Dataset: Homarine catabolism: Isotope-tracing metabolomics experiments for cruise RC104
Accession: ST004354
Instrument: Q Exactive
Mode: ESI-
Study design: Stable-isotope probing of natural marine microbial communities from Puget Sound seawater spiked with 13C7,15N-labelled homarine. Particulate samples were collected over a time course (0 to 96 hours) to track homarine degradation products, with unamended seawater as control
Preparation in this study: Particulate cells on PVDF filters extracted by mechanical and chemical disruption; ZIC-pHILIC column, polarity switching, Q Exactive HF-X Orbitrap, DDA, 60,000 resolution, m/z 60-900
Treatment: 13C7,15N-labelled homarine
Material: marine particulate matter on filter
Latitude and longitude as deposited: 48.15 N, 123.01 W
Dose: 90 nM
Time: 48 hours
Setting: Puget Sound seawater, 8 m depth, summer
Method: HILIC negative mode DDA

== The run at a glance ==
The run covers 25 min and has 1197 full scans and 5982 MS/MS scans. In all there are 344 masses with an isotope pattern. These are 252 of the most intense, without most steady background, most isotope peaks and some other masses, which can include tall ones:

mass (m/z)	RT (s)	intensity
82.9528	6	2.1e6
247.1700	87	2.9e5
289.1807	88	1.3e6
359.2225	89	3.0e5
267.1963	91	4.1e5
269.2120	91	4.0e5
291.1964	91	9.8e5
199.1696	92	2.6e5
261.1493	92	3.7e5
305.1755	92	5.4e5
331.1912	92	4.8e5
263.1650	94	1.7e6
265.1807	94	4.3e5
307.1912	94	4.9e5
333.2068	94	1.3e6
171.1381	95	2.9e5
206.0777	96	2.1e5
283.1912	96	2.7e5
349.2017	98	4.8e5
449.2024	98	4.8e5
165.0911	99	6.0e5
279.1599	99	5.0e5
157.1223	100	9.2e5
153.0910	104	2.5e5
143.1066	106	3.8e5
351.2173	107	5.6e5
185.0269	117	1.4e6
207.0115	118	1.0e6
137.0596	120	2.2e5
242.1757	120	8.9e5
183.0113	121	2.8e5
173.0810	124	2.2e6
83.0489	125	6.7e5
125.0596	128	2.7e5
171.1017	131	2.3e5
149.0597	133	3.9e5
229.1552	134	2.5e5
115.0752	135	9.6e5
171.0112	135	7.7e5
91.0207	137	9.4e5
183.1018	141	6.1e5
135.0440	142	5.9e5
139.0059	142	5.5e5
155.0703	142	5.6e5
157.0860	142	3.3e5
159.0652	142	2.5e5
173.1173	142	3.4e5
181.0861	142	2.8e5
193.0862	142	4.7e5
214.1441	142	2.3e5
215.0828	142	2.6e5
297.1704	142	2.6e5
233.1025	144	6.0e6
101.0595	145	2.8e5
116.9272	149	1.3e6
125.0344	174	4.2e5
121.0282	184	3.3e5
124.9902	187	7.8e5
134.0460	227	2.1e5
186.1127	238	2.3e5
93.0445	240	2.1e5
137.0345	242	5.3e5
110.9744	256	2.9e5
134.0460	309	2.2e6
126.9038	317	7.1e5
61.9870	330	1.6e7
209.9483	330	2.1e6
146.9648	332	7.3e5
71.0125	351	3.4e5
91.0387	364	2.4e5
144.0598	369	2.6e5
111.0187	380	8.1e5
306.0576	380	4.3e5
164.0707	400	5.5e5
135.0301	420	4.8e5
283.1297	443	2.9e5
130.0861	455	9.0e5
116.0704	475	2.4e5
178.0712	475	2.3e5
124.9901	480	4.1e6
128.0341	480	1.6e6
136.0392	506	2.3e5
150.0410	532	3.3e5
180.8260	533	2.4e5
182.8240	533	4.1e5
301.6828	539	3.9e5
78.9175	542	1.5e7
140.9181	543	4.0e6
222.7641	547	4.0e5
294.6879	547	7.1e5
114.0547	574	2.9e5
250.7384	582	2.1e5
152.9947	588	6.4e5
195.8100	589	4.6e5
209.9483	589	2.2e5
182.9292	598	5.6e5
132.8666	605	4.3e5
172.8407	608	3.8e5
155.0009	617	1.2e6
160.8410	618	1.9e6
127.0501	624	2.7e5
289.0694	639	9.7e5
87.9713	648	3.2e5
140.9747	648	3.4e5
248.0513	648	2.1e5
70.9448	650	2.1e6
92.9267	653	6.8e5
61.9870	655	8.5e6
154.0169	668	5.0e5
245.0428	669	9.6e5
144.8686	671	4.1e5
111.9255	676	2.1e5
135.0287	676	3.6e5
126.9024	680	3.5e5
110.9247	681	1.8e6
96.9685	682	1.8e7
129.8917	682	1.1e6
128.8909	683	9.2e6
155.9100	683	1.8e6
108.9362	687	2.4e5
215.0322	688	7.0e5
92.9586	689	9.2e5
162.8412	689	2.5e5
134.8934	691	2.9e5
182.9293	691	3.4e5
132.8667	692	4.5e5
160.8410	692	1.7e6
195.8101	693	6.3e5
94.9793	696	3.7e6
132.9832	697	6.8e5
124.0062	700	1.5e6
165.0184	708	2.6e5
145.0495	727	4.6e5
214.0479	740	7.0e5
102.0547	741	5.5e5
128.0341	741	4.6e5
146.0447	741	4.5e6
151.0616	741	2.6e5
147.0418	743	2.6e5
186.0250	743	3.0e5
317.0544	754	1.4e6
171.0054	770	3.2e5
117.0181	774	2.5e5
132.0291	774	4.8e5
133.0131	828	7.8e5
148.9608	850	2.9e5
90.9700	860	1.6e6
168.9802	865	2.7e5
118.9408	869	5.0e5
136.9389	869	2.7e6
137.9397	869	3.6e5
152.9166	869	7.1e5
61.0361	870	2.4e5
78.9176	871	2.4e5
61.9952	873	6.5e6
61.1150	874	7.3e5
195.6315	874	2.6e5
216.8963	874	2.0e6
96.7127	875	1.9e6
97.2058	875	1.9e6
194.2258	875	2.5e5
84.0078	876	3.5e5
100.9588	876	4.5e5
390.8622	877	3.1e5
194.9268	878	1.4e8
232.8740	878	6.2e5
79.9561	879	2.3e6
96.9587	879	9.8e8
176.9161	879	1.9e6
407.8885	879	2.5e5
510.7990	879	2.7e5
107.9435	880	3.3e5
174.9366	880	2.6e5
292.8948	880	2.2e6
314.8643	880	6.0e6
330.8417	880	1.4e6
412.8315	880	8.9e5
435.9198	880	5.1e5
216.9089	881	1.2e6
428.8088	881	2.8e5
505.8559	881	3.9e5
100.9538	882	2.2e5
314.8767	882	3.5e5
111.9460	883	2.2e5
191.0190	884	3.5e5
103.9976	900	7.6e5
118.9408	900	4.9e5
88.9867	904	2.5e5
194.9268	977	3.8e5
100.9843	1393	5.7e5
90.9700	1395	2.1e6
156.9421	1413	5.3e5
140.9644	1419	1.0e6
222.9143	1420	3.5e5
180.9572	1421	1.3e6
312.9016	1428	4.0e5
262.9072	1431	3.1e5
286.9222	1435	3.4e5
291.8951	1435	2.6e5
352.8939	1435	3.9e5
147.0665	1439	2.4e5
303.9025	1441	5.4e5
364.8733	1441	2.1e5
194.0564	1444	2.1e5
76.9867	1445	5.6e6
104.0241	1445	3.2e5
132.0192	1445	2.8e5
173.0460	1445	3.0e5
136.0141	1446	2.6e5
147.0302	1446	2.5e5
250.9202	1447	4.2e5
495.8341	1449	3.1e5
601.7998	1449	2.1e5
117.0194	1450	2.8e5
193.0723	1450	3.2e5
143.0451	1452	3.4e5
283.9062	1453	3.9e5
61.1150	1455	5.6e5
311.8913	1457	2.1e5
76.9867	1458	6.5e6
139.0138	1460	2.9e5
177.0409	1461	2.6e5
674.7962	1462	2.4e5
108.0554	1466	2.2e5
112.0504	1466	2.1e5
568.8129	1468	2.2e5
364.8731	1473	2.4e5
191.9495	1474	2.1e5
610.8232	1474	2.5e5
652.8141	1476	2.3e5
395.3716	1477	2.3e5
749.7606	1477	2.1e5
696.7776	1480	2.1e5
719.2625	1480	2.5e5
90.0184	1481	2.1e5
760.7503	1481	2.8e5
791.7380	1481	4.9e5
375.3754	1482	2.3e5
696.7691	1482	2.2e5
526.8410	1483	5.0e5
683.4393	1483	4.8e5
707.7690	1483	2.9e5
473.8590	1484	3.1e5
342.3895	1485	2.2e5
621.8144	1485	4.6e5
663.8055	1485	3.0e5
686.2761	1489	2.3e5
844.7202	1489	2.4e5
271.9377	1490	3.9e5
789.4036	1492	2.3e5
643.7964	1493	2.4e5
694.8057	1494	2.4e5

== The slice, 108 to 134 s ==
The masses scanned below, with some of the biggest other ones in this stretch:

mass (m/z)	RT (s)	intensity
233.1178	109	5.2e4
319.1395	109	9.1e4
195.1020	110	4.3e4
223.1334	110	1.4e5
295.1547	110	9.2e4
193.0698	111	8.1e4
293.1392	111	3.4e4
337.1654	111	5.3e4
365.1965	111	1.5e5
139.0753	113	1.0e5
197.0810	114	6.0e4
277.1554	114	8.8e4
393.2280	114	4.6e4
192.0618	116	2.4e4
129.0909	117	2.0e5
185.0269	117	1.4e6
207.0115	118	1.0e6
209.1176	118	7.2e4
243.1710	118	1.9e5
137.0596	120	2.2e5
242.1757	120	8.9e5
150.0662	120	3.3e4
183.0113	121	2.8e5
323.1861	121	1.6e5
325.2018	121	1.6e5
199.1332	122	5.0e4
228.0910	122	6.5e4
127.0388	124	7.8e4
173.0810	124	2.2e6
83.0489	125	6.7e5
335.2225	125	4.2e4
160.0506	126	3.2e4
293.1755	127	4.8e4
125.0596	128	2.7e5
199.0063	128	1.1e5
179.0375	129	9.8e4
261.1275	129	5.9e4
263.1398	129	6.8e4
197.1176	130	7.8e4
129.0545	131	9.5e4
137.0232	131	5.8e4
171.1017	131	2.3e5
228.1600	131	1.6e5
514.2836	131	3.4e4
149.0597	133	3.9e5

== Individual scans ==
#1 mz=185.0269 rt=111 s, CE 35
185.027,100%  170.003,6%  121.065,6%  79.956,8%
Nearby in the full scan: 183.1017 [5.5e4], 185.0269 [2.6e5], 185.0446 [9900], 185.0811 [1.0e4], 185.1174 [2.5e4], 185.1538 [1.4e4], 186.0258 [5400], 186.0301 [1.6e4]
C8H9O3S-; most likely C8H10O3S as [M-H]-. No structure assigned. Estimated probability 0.91. Likely class: Benzene and substituted derivatives.
Chance of each structure for C8H10O3S [M-H]-: 38% 2-ethylbenzenesulfonic acid, CCc1ccccc1S(=O)(=O)O; 13% 4-ethylphenylsulfonic acid, CCc1ccc(S(=O)(=O)O)cc1; 49% something else
Fragment ions: 185.027 C8H9O3S- (precursor); 170.003 C7H6O3S-•; 121.065 C8H9O- (O2S lost)

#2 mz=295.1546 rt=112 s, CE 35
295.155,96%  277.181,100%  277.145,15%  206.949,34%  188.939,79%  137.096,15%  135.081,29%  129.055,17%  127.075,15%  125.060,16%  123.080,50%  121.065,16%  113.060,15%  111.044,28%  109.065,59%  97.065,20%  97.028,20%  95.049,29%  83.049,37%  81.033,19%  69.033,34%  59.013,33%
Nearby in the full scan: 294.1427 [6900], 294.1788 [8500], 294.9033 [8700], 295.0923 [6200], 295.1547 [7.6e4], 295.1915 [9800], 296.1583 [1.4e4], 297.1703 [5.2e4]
By mass alone: 137.096 C9H13O-, 135.081 C9H11O-, 129.055 C6H9O3-, 127.075 C7H11O2-, 125.060 C7H9O2-, 123.080 C8H11O-, 121.065 C8H9O-, 113.060 C6H9O2-, 111.044 C6H7O2-, 109.065 C7H9O-, 97.028 C5H5O2-, 59.013 C2H3O2-.

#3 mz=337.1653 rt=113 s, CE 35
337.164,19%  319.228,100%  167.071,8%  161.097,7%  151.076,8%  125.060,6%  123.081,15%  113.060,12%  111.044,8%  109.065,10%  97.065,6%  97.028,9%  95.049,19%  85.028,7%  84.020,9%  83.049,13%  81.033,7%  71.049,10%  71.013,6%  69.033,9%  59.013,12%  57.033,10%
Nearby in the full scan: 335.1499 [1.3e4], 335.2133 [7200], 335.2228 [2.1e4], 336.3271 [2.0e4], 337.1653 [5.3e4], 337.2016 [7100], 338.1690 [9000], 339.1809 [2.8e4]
Tentative composition C18H25O6-.

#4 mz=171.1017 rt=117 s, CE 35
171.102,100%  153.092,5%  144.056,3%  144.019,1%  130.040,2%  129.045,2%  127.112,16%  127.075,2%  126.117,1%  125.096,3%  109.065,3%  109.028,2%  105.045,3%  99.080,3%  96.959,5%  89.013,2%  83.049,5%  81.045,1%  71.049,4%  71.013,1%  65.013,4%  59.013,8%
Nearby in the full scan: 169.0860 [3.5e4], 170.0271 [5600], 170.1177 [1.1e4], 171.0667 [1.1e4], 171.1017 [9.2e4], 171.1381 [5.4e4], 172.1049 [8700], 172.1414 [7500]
Composition C9H15O3-; not identified further. This scan alone may not settle the call. Estimated probability 0.97.
Fragment ions: 171.102 C9H15O3- (precursor); 153.092 C9H13O2- (H2O lost); 127.112 C8H15O- (CO2 lost); 127.075 C7H11O2- (C2H4O lost); 125.096 C8H13O- (CH2O2 lost); 109.065 C7H9O- (C2H6O2 lost); 109.028 C6H5O2-; 99.080 C6H11O- (C3H4O2 lost); 83.049 C5H7O- (C4H8O2 lost); 71.049 C4H7O-; 71.013 C3H3O2-; 59.013 C2H3O2-

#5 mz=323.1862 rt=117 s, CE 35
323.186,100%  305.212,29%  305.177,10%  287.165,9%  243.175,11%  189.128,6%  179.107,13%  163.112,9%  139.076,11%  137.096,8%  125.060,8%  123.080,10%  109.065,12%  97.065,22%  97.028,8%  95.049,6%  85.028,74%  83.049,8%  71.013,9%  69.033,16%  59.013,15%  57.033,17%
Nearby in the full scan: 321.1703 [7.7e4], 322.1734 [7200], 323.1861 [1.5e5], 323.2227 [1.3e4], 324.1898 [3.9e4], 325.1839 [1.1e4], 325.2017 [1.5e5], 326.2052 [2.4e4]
By mass alone: 163.112 C11H15O-, 139.076 C8H11O2-, 137.096 C9H13O-, 125.060 C7H9O2-, 123.080 C8H11O-, 109.065 C7H9O-, 97.028 C5H5O2-, 85.028 C4H5O2-, 71.013 C3H3O2-, 59.013 C2H3O2-, 57.033 C3H5O-.

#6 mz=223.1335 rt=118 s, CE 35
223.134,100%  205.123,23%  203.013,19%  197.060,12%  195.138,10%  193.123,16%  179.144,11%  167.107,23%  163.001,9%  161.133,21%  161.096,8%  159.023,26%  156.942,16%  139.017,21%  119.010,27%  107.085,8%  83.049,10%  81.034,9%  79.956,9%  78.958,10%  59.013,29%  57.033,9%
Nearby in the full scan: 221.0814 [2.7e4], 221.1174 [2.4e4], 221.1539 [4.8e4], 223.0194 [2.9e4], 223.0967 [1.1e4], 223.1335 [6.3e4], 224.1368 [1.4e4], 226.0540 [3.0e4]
By mass alone: 107.085 C8H11-, 59.013 C2H3O2-, 57.033 C3H5O-.

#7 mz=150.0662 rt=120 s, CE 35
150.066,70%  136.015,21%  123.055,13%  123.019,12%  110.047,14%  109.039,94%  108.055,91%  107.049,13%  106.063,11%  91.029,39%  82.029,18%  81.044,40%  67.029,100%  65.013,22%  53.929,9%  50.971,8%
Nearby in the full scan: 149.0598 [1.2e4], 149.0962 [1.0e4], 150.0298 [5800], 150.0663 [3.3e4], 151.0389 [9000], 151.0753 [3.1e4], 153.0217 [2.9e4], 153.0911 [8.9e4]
Losses from the precursor: HCN to 123.055, C2H2O to 108.055. By mass alone: 123.055 C6H7N2O-, 109.039 C5H5N2O-, 108.055 C5H6N3-, 107.049 C7H7O-, 91.029 C5H3N2-, 82.029 C4H4NO-, 81.044 C4H5N2-, 67.029 C3H3N2-.

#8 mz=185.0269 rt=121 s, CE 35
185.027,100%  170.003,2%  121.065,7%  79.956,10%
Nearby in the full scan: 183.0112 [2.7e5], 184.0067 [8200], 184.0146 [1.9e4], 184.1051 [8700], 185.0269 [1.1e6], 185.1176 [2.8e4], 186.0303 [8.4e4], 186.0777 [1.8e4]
C8H9O3S-; most likely C8H10O3S as [M-H]-. No structure assigned. Estimated probability 0.91. Likely class: Benzene and substituted derivatives.
Chance of each structure for C8H10O3S [M-H]-: 38% 2-ethylbenzenesulfonic acid, CCc1ccccc1S(=O)(=O)O; 13% 4-ethylphenylsulfonic acid, CCc1ccc(S(=O)(=O)O)cc1; 49% something else
Fragment ions: 185.027 C8H9O3S- (precursor); 170.003 C7H6O3S-•; 121.065 C8H9O- (O2S lost)

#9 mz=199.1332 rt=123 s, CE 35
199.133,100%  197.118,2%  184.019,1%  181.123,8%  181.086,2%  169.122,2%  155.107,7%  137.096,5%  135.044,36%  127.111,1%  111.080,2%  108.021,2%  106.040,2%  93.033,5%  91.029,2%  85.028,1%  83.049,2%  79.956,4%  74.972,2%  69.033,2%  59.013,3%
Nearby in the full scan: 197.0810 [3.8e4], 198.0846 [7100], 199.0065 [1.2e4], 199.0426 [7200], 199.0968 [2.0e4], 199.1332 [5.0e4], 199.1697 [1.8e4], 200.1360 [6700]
Tentative composition C11H19O3-. The spectrum may be mixed.

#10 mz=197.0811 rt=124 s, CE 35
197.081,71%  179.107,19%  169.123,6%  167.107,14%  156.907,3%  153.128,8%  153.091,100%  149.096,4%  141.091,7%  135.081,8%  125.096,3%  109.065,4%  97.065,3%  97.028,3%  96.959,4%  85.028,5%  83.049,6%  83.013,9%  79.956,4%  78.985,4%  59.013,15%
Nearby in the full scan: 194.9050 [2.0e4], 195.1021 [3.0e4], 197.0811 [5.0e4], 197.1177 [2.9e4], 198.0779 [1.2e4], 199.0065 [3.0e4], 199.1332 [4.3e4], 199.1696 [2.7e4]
Tentative composition C10H13O4-. Another ion of the same compound would help confirm this. Estimated probability 0.59.
Fragment ions: 197.081 C10H13O4- (precursor); 153.091 C9H13O2- (CO2 lost); 141.091 C8H13O2- (C2O2 lost); 135.081 C9H11O- (CH2O3 lost); 109.065 C7H9O- (C3H4O3 lost); 85.028 C4H5O2-; 83.049 C5H7O-; 83.013 C4H3O2-; 59.013 C2H3O2-

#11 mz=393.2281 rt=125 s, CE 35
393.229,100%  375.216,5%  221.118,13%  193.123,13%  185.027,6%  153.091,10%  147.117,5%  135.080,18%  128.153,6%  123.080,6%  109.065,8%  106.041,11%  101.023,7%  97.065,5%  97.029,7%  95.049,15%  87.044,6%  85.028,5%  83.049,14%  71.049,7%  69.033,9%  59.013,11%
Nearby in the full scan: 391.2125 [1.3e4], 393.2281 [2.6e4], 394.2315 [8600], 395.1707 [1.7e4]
By mass alone: 147.117 C11H15-, 135.080 C9H11O-, 123.080 C8H11O-, 109.065 C7H9O-, 101.023 C4H5O3-, 97.029 C5H5O2-, 87.044 C4H7O2-, 85.028 C4H5O2-, 59.013 C2H3O2-.

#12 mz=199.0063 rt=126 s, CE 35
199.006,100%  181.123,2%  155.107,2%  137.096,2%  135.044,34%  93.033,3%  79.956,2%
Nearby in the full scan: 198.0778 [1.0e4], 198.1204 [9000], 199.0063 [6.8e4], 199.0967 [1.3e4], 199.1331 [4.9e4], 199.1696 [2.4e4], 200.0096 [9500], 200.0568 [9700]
[M-H]- of C8H8O4S; best candidate, uncertain: 4-acetylbenzenesulfonic acid, CC(=O)c1ccc(S(=O)(=O)O)cc1. Estimated probability 0.62. The spectrum may be mixed.
Chance of each structure for C8H8O4S [M-H]-: 62% 4-acetylbenzenesulfonic acid, CC(=O)c1ccc(S(=O)(=O)O)cc1; 38% something else
Fragment ions: 199.006 C8H7O4S- (precursor); 135.044 C8H7O2- (O2S lost); 93.033 C6H5O-

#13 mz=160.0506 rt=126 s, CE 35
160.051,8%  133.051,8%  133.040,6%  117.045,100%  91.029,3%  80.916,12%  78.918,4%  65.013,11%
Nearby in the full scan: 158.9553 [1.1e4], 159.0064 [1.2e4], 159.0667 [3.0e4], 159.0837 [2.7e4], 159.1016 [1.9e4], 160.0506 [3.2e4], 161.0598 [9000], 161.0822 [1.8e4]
C8H6N3O-; most likely C8H7N3O as [M-H]-. No structure assigned. Estimated probability 0.73.
Fragment ions: 160.051 C8H6N3O- (precursor); 133.040 C7H5N2O- (HCN lost); 117.045 C7H5N2- (HNCO lost); 65.013 C3HN2- (C5H5NO lost)

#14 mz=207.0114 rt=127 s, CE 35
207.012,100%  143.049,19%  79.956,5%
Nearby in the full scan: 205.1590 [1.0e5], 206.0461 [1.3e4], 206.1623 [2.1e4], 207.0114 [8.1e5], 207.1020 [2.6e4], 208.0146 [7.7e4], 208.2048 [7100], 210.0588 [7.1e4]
[M-H]- of C10H8O3S; best candidate, uncertain: 2-Naphthalenesulfonic acid, O=S(=O)(O)c1ccc2ccccc2c1. Estimated probability 0.59.
Chance of each structure for C10H8O3S [M-H]-: 59% 2-Naphthalenesulfonic acid, O=S(=O)(O)c1ccc2ccccc2c1; 20% 1-naphthalenesulfonate, O=S(=O)(O)c1cccc2ccccc12; 21% something else
Fragment ions: 207.012 C10H7O3S- (precursor); 143.049 C10H7O- (O2S lost)

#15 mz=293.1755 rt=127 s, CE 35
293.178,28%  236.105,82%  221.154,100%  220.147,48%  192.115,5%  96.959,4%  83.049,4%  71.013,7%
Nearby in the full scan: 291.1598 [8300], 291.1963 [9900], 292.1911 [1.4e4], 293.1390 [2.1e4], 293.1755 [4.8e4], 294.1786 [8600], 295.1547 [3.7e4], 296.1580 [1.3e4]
Composition C17H25O4-; not identified further. This scan alone may not settle the call.

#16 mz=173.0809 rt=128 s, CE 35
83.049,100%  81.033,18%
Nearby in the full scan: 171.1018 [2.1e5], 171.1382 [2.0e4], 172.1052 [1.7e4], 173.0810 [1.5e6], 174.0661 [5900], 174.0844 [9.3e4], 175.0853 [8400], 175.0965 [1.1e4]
C8H13O4-; most likely C8H14O4 as [M-H]-. No structure assigned. Estimated probability 0.90.
Chance of each structure for C8H14O4 [M-H]-: 12% Suberic acid, O=C(O)CCCCCCC(=O)O; 5% 6-ethoxy-6-oxohexanoic acid, CCOC(=O)CCCCC(=O)O; 83% something else
Fragment ions: 83.049 C5H7O- (C3H6O3 lost); 81.033 C5H5O- (C3H8O3 lost)

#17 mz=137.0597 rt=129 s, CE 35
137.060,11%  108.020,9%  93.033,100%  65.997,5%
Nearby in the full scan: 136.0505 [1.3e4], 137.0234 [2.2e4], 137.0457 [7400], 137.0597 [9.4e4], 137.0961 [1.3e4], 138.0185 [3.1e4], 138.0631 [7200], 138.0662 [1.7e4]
C8H9O2-; most likely C8H10O2 as [M-H]-. No structure assigned. Estimated probability 0.83.
Chance of each structure for C8H10O2 [M-H]-: 28% 4-Hydroxyphenylethanol, OCCc1ccc(O)cc1; 13% 2-Phenoxyethanol, OCCOc1ccccc1; 59% something else
Fragment ions: 137.060 C8H9O2- (precursor); 93.033 C6H5O- (C2H4O lost)

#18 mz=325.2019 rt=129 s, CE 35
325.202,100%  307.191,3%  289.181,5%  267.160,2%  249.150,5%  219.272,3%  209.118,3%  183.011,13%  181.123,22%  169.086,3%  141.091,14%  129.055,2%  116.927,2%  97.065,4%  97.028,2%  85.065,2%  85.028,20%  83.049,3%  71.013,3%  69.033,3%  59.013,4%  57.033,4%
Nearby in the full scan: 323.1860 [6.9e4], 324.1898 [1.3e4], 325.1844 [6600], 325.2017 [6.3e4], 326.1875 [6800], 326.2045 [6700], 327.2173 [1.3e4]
By mass alone: 169.086 C9H13O3-, 141.091 C8H13O2-, 129.055 C6H9O3-, 85.028 C4H5O2-, 71.013 C3H3O2-, 59.013 C2H3O2-, 57.033 C3H5O-.

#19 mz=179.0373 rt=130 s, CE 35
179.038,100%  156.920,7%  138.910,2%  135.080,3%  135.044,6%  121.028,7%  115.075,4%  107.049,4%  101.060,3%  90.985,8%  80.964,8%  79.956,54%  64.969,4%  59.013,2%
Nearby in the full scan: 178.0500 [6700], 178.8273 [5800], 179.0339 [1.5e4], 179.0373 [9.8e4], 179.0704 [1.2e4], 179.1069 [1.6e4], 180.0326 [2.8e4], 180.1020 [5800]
By mass alone: 115.075 C6H11O2-. Formula candidates: C6H11O4S- 0.41.

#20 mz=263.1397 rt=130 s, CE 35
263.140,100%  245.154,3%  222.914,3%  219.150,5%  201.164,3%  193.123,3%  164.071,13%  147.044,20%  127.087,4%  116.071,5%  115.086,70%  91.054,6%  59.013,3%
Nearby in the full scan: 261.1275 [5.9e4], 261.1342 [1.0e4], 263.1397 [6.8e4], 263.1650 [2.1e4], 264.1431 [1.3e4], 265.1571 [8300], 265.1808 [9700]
C14H20N2O3, [M-H]-: Valylphenylalanine or an isomer (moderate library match). C(N)(C(=O)NC(Cc1ccccc1)C(=O)O)C(C)C. Belongs to Carboxylic acids and derivatives.
Fragment ions: 263.140 C14H19N2O3- (precursor); 164.071 C9H10NO2- (C5H9NO lost); 147.044 C9H7O2-; 115.086 C5H11N2O-; 91.054 C7H7-

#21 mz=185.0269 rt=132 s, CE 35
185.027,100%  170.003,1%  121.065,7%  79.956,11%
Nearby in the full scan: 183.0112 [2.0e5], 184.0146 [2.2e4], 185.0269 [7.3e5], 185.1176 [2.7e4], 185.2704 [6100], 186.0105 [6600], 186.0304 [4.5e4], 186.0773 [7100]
C8H9O3S-; most likely C8H10O3S as [M-H]-. No structure assigned. Estimated probability 0.91. Likely class: Benzene and substituted derivatives.
Chance of each structure for C8H10O3S [M-H]-: 38% 2-ethylbenzenesulfonic acid, CCc1ccccc1S(=O)(=O)O; 13% 4-ethylphenylsulfonic acid, CCc1ccc(S(=O)(=O)O)cc1; 49% something else
Fragment ions: 185.027 C8H9O3S- (precursor); 170.003 C7H6O3S-•; 121.065 C8H9O- (O2S lost)

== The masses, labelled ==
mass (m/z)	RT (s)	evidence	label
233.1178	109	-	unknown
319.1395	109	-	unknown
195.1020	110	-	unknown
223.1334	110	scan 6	unknown
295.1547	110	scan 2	unknown
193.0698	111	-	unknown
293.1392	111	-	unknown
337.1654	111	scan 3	tentatively C18H25O6-
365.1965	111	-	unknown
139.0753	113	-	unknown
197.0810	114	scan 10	tentatively C10H13O4-
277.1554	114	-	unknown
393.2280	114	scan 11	unknown
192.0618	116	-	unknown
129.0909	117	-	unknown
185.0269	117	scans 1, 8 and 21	probably C8H10O3S [M-H]-
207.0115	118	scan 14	tentatively 2-Naphthalenesulfonic acid, C10H8O3S [M-H]-, usually a lab contaminant
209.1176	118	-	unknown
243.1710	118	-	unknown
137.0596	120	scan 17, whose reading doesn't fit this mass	unknown
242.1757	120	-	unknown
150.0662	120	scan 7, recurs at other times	unknown (perhaps background, or a peak's tail)
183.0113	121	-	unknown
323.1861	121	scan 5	unknown
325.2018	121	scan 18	unknown
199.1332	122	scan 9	tentatively C11H19O3- (the spectrum may be mixed)
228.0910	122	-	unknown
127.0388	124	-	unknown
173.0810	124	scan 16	probably C8H14O4 [M-H]-
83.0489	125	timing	probably an in-source fragment of the molecule that gives 173.0810 (C8H14O4)
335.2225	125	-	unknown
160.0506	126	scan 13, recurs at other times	probably C8H7N3O [M-H]- (perhaps background, or a peak's tail)
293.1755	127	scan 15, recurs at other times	probably C17H25O4- (perhaps background, or a peak's tail)
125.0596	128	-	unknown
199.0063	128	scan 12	tentatively 4-acetylbenzenesulfonic acid, C8H8O4S [M-H]- (the spectrum may be mixed)
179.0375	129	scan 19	unknown
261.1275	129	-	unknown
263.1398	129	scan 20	tentatively Valylphenylalanine or an isomer, C14H20N2O3 [M-H]-
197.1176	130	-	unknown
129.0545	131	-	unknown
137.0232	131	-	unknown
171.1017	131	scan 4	probably C9H15O3-
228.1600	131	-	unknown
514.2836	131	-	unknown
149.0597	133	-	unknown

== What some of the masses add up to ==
- At 124 s, 2 masses probably come from one molecule, C8H14O4: 173.0810 [M-H]- and 83.0489 fragment.